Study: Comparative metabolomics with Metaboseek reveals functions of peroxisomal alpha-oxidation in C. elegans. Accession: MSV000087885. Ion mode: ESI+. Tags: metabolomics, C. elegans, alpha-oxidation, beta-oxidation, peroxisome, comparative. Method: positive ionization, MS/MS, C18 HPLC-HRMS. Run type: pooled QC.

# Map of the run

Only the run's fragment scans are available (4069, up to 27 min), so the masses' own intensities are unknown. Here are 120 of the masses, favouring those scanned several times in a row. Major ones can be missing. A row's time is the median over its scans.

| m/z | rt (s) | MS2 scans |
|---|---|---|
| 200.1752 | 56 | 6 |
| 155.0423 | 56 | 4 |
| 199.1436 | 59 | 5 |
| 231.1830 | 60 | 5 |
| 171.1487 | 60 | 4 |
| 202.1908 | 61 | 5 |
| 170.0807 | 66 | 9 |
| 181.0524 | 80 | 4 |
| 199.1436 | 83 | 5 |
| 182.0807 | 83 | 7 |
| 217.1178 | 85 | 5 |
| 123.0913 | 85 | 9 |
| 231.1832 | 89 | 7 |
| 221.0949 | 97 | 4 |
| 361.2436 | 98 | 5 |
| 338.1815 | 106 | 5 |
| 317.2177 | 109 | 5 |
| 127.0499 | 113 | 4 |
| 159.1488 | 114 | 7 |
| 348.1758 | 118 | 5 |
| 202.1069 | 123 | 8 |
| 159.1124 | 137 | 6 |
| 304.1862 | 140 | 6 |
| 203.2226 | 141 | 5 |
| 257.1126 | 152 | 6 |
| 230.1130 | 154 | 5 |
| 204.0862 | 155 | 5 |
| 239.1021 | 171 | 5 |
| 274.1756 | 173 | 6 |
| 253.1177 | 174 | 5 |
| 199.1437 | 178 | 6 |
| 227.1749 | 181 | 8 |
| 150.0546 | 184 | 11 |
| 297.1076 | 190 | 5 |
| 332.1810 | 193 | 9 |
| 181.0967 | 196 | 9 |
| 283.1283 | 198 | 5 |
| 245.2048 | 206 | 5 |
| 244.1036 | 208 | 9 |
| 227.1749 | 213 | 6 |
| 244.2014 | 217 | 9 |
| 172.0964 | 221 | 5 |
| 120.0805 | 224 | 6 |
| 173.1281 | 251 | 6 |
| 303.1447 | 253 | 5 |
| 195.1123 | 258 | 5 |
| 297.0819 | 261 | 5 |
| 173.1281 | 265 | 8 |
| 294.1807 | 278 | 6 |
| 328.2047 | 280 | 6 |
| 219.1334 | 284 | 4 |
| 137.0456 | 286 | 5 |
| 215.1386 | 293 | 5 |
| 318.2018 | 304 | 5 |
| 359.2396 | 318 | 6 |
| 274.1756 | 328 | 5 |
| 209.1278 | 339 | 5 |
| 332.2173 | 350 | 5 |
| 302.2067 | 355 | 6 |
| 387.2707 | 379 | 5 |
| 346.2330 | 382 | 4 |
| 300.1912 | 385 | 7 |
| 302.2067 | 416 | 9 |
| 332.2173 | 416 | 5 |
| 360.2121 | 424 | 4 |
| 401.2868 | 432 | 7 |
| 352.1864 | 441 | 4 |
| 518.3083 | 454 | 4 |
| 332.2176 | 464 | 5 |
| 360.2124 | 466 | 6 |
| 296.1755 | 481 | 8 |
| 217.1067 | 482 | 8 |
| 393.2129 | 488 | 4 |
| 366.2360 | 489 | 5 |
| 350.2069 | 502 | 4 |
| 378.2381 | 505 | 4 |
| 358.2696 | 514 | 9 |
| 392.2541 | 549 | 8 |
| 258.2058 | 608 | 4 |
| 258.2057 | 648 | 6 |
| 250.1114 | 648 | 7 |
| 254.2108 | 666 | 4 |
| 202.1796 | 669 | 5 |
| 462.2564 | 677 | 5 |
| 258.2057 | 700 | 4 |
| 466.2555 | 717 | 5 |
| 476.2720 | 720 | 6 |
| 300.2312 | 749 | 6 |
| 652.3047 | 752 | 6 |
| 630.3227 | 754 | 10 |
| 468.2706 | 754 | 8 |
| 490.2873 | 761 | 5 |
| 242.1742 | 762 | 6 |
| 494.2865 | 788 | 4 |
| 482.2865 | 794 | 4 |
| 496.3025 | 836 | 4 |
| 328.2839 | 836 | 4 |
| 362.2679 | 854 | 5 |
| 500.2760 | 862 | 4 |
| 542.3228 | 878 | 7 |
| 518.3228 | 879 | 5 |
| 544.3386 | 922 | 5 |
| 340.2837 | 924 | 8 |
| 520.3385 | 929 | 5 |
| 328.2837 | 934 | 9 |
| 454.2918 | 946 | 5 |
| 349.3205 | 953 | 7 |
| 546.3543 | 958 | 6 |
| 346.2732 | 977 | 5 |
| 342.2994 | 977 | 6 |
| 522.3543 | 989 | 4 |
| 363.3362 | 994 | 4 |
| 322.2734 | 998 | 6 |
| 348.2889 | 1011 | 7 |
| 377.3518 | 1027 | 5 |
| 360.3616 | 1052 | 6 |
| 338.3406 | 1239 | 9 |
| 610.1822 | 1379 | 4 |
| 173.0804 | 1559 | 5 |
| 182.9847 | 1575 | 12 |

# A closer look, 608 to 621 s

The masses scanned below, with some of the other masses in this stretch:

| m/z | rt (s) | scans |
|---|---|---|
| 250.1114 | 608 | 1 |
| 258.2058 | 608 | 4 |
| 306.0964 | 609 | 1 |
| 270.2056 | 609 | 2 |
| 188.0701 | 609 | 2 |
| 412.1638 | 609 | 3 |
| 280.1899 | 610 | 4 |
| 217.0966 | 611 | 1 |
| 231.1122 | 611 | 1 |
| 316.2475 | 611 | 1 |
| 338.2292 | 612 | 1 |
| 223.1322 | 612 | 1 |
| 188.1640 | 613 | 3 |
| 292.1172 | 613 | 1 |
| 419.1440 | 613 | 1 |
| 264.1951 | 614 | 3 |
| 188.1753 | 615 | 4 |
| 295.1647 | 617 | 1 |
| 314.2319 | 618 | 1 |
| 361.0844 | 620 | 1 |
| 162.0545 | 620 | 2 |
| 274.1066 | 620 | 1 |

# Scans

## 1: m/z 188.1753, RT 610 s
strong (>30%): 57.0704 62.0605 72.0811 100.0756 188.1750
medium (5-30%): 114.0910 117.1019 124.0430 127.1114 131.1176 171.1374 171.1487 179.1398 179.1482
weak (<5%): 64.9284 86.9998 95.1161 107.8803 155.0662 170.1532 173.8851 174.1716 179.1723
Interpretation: Ion C9H22N3O+, likely [M+H]+ of C9H21N3O; structure open.
Candidates for C9H21N3O [M+H]+, with the chance of each: N1-Acetylspermidine, CC(=O)NCCCNCCCCN 11%; 5-amino-N-(4-aminobutyl)pentanamide, NCCCCNC(=O)CCCCN 11%; other 78%
Annotated peaks: 188.1750 C9H22N3O+ (precursor); 171.1487 C9H19N2O+ (loss of NH3); 131.1176 C6H15N2O+ (loss of C3H7N); 127.1114 C8H15O+ (loss of CH7N3); 117.1019 C5H13N2O+ (loss of C4H9N); 114.0910 C6H12NO+ (loss of C3H10N2); 100.0756 C5H10NO+ (loss of C4H12N2); 72.0811 C4H10N+ (loss of C5H12N2O); 62.0605 C2H8NO+ (loss of C7H14N2); 57.0704 C4H9+ (loss of C5H13N3O)

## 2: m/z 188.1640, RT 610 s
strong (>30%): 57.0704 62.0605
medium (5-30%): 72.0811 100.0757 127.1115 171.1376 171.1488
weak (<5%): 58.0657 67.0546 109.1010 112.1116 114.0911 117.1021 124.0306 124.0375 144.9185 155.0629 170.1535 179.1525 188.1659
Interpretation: [M+H]+ of C10H21NO2; best candidate, uncertain: NAE 8:0, CCCCCCCC(=O)NCCO.
Candidates for C10H21NO2 [M+H]+, with the chance of each: NAE 8:0, CCCCCCCC(=O)NCCO 66%; other 34%
Annotated peaks: 188.1659 C10H22NO2+ (precursor); 171.1376 C10H19O2+ (loss of NH3); 127.1115 C8H15O+ (loss of C2H7NO); 100.0757 C5H10NO+ (loss of C5H12O); 72.0811 C4H10N+ (loss of C6H12O2); 62.0605 C2H8NO+ (loss of C8H14O); 57.0704 C4H9+ (loss of C6H13NO2)

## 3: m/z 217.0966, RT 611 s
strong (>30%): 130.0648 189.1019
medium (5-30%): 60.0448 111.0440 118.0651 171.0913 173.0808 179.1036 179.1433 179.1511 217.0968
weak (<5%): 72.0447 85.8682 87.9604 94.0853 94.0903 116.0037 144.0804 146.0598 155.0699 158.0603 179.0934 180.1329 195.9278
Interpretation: Ion C12H13N2O2+, likely [M+H]+ of C12H12N2O2; structure open.
Annotated peaks: 217.0968 C12H13N2O2+ (precursor); 189.1019 C11H13N2O+ (loss of CO); 171.0913 C11H11N2+ (loss of CH2O2); 158.0603 C10H8NO+ (loss of C2H5NO); 146.0598 C9H8NO+ (loss of C3H5NO); 144.0804 C10H10N+ (loss of C2H3NO2); 130.0648 C9H8N+ (loss of C3H5NO2); 118.0651 C8H8N+ (loss of C4H5NO2); 111.0440 C6H7O2+ (loss of C6H6N2); 72.0447 C3H6NO+ (loss of C9H7NO); 60.0448 C2H6NO+ (loss of C10H7NO)

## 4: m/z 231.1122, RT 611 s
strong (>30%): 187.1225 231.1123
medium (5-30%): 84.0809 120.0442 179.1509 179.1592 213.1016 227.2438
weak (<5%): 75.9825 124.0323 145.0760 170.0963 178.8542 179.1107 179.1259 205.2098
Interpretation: Ion C13H15N2O2+, likely [M+H]+ of C13H14N2O2; structure open.
Candidates for C13H14N2O2 [M+H]+, with the chance of each: Cc1cc(C(=O)O)c(C)n1Cc1ccncc1 24%; other 76%
Annotated peaks: 231.1123 C13H15N2O2+ (precursor); 213.1016 C13H13N2O+ (loss of H2O); 187.1225 C12H15N2+ (loss of CO2); 170.0963 C12H12N+ (loss of CH3NO2); 145.0760 C9H9N2+ (loss of C4H6O2); 120.0442 C7H6NO+ (loss of C6H9NO); 84.0809 C5H10N+ (loss of C8H5NO2)

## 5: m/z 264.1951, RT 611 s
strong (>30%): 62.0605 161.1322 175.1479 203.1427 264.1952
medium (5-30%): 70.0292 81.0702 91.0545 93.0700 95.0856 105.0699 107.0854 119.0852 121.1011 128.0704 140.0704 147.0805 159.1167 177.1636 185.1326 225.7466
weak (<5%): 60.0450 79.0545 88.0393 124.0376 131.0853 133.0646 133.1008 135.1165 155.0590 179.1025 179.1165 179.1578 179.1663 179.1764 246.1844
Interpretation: Lipid: NAE 14:4 (C16H25NO2, [M+H]+).
Annotated peaks: 264.1952 C16H26NO2+ (precursor); 203.1427 C14H19O+ (loss of C2H7NO); 185.1326 C14H17+; 177.1636 C13H21+ (loss of C3H5NO2); 175.1479 C13H19+ (loss of C3H7NO2); 161.1322 C12H17+ (loss of C4H9NO2); 159.1167 C12H15+ (loss of C4H11NO2); 147.0805 C10H11O+ (loss of C6H15NO); 140.0704 C7H10NO2+ (loss of C9H16); 135.1165 C10H15+ (loss of C6H11NO2); 133.0646 C9H9O+ (loss of C7H17NO); 128.0704 C6H10NO2+ (loss of C10H16); 121.1011 C9H13+ (loss of C7H13NO2); 119.0852 C9H11+ (loss of C7H15NO2); 107.0854 C8H11+ (loss of C8H15NO2); 105.0699 C8H9+ (loss of C8H17NO2); 95.0856 C7H11+ (loss of C9H15NO2); 93.0700 C7H9+ (loss of C9H17NO2); 91.0545 C7H7+ (loss of C9H19NO2); 81.0702 C6H9+ (loss of C10H17NO2); 79.0545 C6H7+ (loss of C10H19NO2); 70.0292 C3H4NO+ (loss of C13H22O); 62.0605 C2H8NO+; 60.0450 C2H6NO+

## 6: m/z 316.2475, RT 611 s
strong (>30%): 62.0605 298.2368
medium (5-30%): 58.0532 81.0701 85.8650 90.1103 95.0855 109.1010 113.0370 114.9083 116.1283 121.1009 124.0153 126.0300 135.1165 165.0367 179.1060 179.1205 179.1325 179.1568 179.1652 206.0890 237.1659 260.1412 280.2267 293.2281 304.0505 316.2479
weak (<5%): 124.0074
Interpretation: Ion formula C17H34NO4+; adduct and structure open.
Annotated peaks: 316.2479 C17H34NO4+ (precursor); 298.2368 C17H32NO3+ (loss of H2O); 280.2267 C17H30NO2+ (loss of 2 H2O); 135.1165 C10H15+; 121.1009 C9H13+; 109.1010 C8H13+; 95.0855 C7H11+; 81.0701 C6H9+; 62.0605 C2H8NO+

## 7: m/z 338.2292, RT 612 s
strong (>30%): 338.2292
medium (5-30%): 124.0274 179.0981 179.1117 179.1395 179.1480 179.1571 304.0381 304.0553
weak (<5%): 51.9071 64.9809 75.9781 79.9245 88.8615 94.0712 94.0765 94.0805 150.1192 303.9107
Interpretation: Ion formula C17H33NNaO4+; adduct and structure open. This ion alone may not settle the call.

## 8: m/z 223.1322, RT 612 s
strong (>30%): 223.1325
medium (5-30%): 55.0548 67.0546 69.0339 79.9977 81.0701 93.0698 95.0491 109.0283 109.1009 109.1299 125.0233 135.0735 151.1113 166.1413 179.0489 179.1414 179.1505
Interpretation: Ion formula C13H19O3+; adduct and structure open.
Annotated peaks: 223.1325 C13H19O3+ (precursor); 151.1113 C10H15O+ (loss of C3H4O2); 125.0233 C6H5O3+ (loss of C7H14); 109.1009 C8H13+ (loss of C5H6O3); 109.0283 C6H5O2+ (loss of C7H14O); 95.0491 C6H7O+ (loss of C7H12O2); 93.0698 C7H9+ (loss of C6H10O3); 81.0701 C6H9+ (loss of C7H10O3); 69.0339 C4H5O+ (loss of C9H14O2); 67.0546 C5H7+ (loss of C8H12O3); 55.0548 C4H7+ (loss of C9H12O3)

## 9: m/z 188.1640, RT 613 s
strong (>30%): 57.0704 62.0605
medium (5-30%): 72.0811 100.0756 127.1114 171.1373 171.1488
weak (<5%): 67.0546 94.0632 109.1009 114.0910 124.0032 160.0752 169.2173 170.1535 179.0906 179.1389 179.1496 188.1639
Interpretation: [M+H]+ of C10H21NO2; best candidate, uncertain: NAE 8:0, CCCCCCCC(=O)NCCO. Likely class: Organonitrogen compounds.
Candidates for C10H21NO2 [M+H]+, with the chance of each: NAE 8:0, CCCCCCCC(=O)NCCO 66%; other 34%
Annotated peaks: 188.1639 C10H22NO2+ (precursor); 171.1373 C10H19O2+ (loss of NH3); 127.1114 C8H15O+ (loss of C2H7NO); 100.0756 C5H10NO+ (loss of C5H12O); 72.0811 C4H10N+ (loss of C6H12O2); 62.0605 C2H8NO+ (loss of C8H14O); 57.0704 C4H9+ (loss of C6H13NO2)

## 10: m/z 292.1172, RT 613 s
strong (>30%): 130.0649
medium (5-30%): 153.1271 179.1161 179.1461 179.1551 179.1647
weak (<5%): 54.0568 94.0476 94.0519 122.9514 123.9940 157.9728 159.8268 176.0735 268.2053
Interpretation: Best ion formula, uncertain: C15H18NO5+.
Annotated peaks: 130.0649 C9H8N+ (loss of C6H10O5)

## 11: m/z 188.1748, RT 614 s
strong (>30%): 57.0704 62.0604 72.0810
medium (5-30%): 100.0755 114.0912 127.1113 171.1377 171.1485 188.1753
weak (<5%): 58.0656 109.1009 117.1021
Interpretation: Ion C9H22N3O+, likely [M+H]+ of C9H21N3O; structure open.
Candidates for C9H21N3O [M+H]+, with the chance of each: N1-Acetylspermidine, CC(=O)NCCCNCCCCN 11%; 5-amino-N-(4-aminobutyl)pentanamide, NCCCCNC(=O)CCCCN 11%; other 78%
Annotated peaks: 188.1753 C9H22N3O+ (precursor); 171.1485 C9H19N2O+ (loss of NH3); 127.1113 C8H15O+ (loss of CH7N3); 117.1021 C5H13N2O+ (loss of C4H9N); 114.0912 C6H12NO+ (loss of C3H10N2); 100.0755 C5H10NO+ (loss of C4H12N2); 72.0810 C4H10N+ (loss of C5H12N2O); 62.0604 C2H8NO+ (loss of C7H14N2); 57.0704 C4H9+ (loss of C5H13N3O)

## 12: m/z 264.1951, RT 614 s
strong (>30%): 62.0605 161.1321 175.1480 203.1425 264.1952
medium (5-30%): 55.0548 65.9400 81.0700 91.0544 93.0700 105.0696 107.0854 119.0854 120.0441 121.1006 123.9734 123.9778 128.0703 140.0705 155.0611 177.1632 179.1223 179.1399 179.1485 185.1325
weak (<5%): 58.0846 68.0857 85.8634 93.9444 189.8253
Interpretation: Lipid: NAE 14:4 (C16H25NO2, [M+H]+).
Annotated peaks: 264.1952 C16H26NO2+ (precursor); 203.1425 C14H19O+ (loss of C2H7NO); 185.1325 C14H17+; 177.1632 C13H21+ (loss of C3H5NO2); 175.1480 C13H19+ (loss of C3H7NO2); 161.1321 C12H17+ (loss of C4H9NO2); 140.0705 C7H10NO2+ (loss of C9H16); 128.0703 C6H10NO2+ (loss of C10H16); 121.1006 C9H13+ (loss of C7H13NO2); 120.0441 C7H6NO+ (loss of C9H20O); 119.0854 C9H11+ (loss of C7H15NO2); 107.0854 C8H11+ (loss of C8H15NO2); 105.0696 C8H9+ (loss of C8H17NO2); 93.0700 C7H9+ (loss of C9H17NO2); 91.0544 C7H7+ (loss of C9H19NO2); 81.0700 C6H9+ (loss of C10H17NO2); 62.0605 C2H8NO+; 55.0548 C4H7+

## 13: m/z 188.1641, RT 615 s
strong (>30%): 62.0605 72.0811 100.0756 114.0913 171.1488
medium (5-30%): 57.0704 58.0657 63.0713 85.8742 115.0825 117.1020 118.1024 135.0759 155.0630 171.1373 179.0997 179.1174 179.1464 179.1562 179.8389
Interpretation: Ion C10H22NO2+, likely [M+H]+ of C10H21NO2; structure open.
Annotated peaks: 171.1373 C10H19O2+ (loss of NH3); 114.0913 C6H12NO+ (loss of C4H10O); 100.0756 C5H10NO+ (loss of C5H12O); 72.0811 C4H10N+ (loss of C6H12O2); 62.0605 C2H8NO+ (loss of C8H14O); 58.0657 C3H8N+ (loss of C7H14O2); 57.0704 C4H9+ (loss of C6H13NO2)

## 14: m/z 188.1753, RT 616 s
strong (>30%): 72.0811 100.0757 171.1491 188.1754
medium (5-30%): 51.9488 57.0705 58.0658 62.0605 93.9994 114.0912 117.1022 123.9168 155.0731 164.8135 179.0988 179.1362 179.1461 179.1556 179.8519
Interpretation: Tentatively N1-Acetylspermidine, CC(=O)NCCCNCCCCN or a related isomer (C9H21N3O, [M+H]+).
Candidates for C9H21N3O [M+H]+, with the chance of each: N1-Acetylspermidine, CC(=O)NCCCNCCCCN 34%; other 66%
Annotated peaks: 188.1754 C9H22N3O+ (precursor); 171.1491 C9H19N2O+ (loss of NH3); 117.1022 C5H13N2O+ (loss of C4H9N); 114.0912 C6H12NO+ (loss of C3H10N2); 100.0757 C5H10NO+ (loss of C4H12N2); 72.0811 C4H10N+ (loss of C5H12N2O); 62.0605 C2H8NO+ (loss of C7H14N2); 58.0658 C3H8N+ (loss of C6H14N2O); 57.0705 C4H9+ (loss of C5H13N3O)

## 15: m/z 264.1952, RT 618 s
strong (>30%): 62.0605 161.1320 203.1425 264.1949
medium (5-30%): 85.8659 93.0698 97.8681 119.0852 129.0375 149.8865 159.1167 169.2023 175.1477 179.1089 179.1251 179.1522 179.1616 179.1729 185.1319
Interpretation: NAE 14:4, C16H25NO2, [M+H]+; N-acylethanolamine by its class-specific fragments.
Annotated peaks: 264.1949 C16H26NO2+ (precursor); 203.1425 C14H19O+ (loss of C2H7NO); 185.1319 C14H17+; 175.1477 C13H19+ (loss of C3H7NO2); 161.1320 C12H17+ (loss of C4H9NO2); 159.1167 C12H15+ (loss of C4H11NO2); 119.0852 C9H11+ (loss of C7H15NO2); 93.0698 C7H9+ (loss of C9H17NO2); 62.0605 C2H8NO+

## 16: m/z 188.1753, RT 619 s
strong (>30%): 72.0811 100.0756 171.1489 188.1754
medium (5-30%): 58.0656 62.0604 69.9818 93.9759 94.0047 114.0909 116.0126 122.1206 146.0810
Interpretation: Likely N8-Acetylspermidine, CC(=O)NCCCCNCCCN or a close isomer (C9H21N3O, [M+H]+). Likely class: Carboximidic acids and derivatives.
Annotated peaks: 188.1754 C9H22N3O+ (precursor); 171.1489 C9H19N2O+ (loss of NH3); 114.0909 C6H12NO+ (loss of C3H10N2); 100.0756 C5H10NO+ (loss of C4H12N2); 72.0811 C4H10N+ (loss of C5H12N2O); 62.0604 C2H8NO+ (loss of C7H14N2); 58.0656 C3H8N+ (loss of C6H14N2O)

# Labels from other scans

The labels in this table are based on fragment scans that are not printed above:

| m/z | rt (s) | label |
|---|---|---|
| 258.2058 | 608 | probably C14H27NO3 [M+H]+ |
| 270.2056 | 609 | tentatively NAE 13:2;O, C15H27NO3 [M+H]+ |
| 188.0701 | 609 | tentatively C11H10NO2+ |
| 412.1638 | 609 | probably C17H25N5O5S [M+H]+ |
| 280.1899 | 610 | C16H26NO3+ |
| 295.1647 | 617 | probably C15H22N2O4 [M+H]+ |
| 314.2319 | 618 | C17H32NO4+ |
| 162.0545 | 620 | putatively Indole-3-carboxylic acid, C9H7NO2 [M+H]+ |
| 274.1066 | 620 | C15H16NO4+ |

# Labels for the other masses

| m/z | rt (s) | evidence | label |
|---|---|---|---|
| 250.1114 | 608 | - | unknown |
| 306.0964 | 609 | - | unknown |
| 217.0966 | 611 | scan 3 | probably C12H12N2O2 [M+H]+ |
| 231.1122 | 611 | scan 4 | probably C13H14N2O2 [M+H]+ |
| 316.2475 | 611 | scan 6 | C17H34NO4+ |
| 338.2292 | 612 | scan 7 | probably C17H33NNaO4+ |
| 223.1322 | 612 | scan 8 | C13H19O3+ |
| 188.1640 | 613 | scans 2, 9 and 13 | tentatively NAE 8:0, C10H21NO2 [M+H]+ |
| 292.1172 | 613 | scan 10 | tentatively C15H18NO5+ |
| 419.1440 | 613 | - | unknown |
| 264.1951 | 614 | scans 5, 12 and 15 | NAE 14:4, C16H25NO2 [M+H]+ |
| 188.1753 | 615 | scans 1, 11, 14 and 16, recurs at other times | likely N8-Acetylspermidine or an isomer, C9H21N3O [M+H]+ (perhaps background, or a peak's tail) |
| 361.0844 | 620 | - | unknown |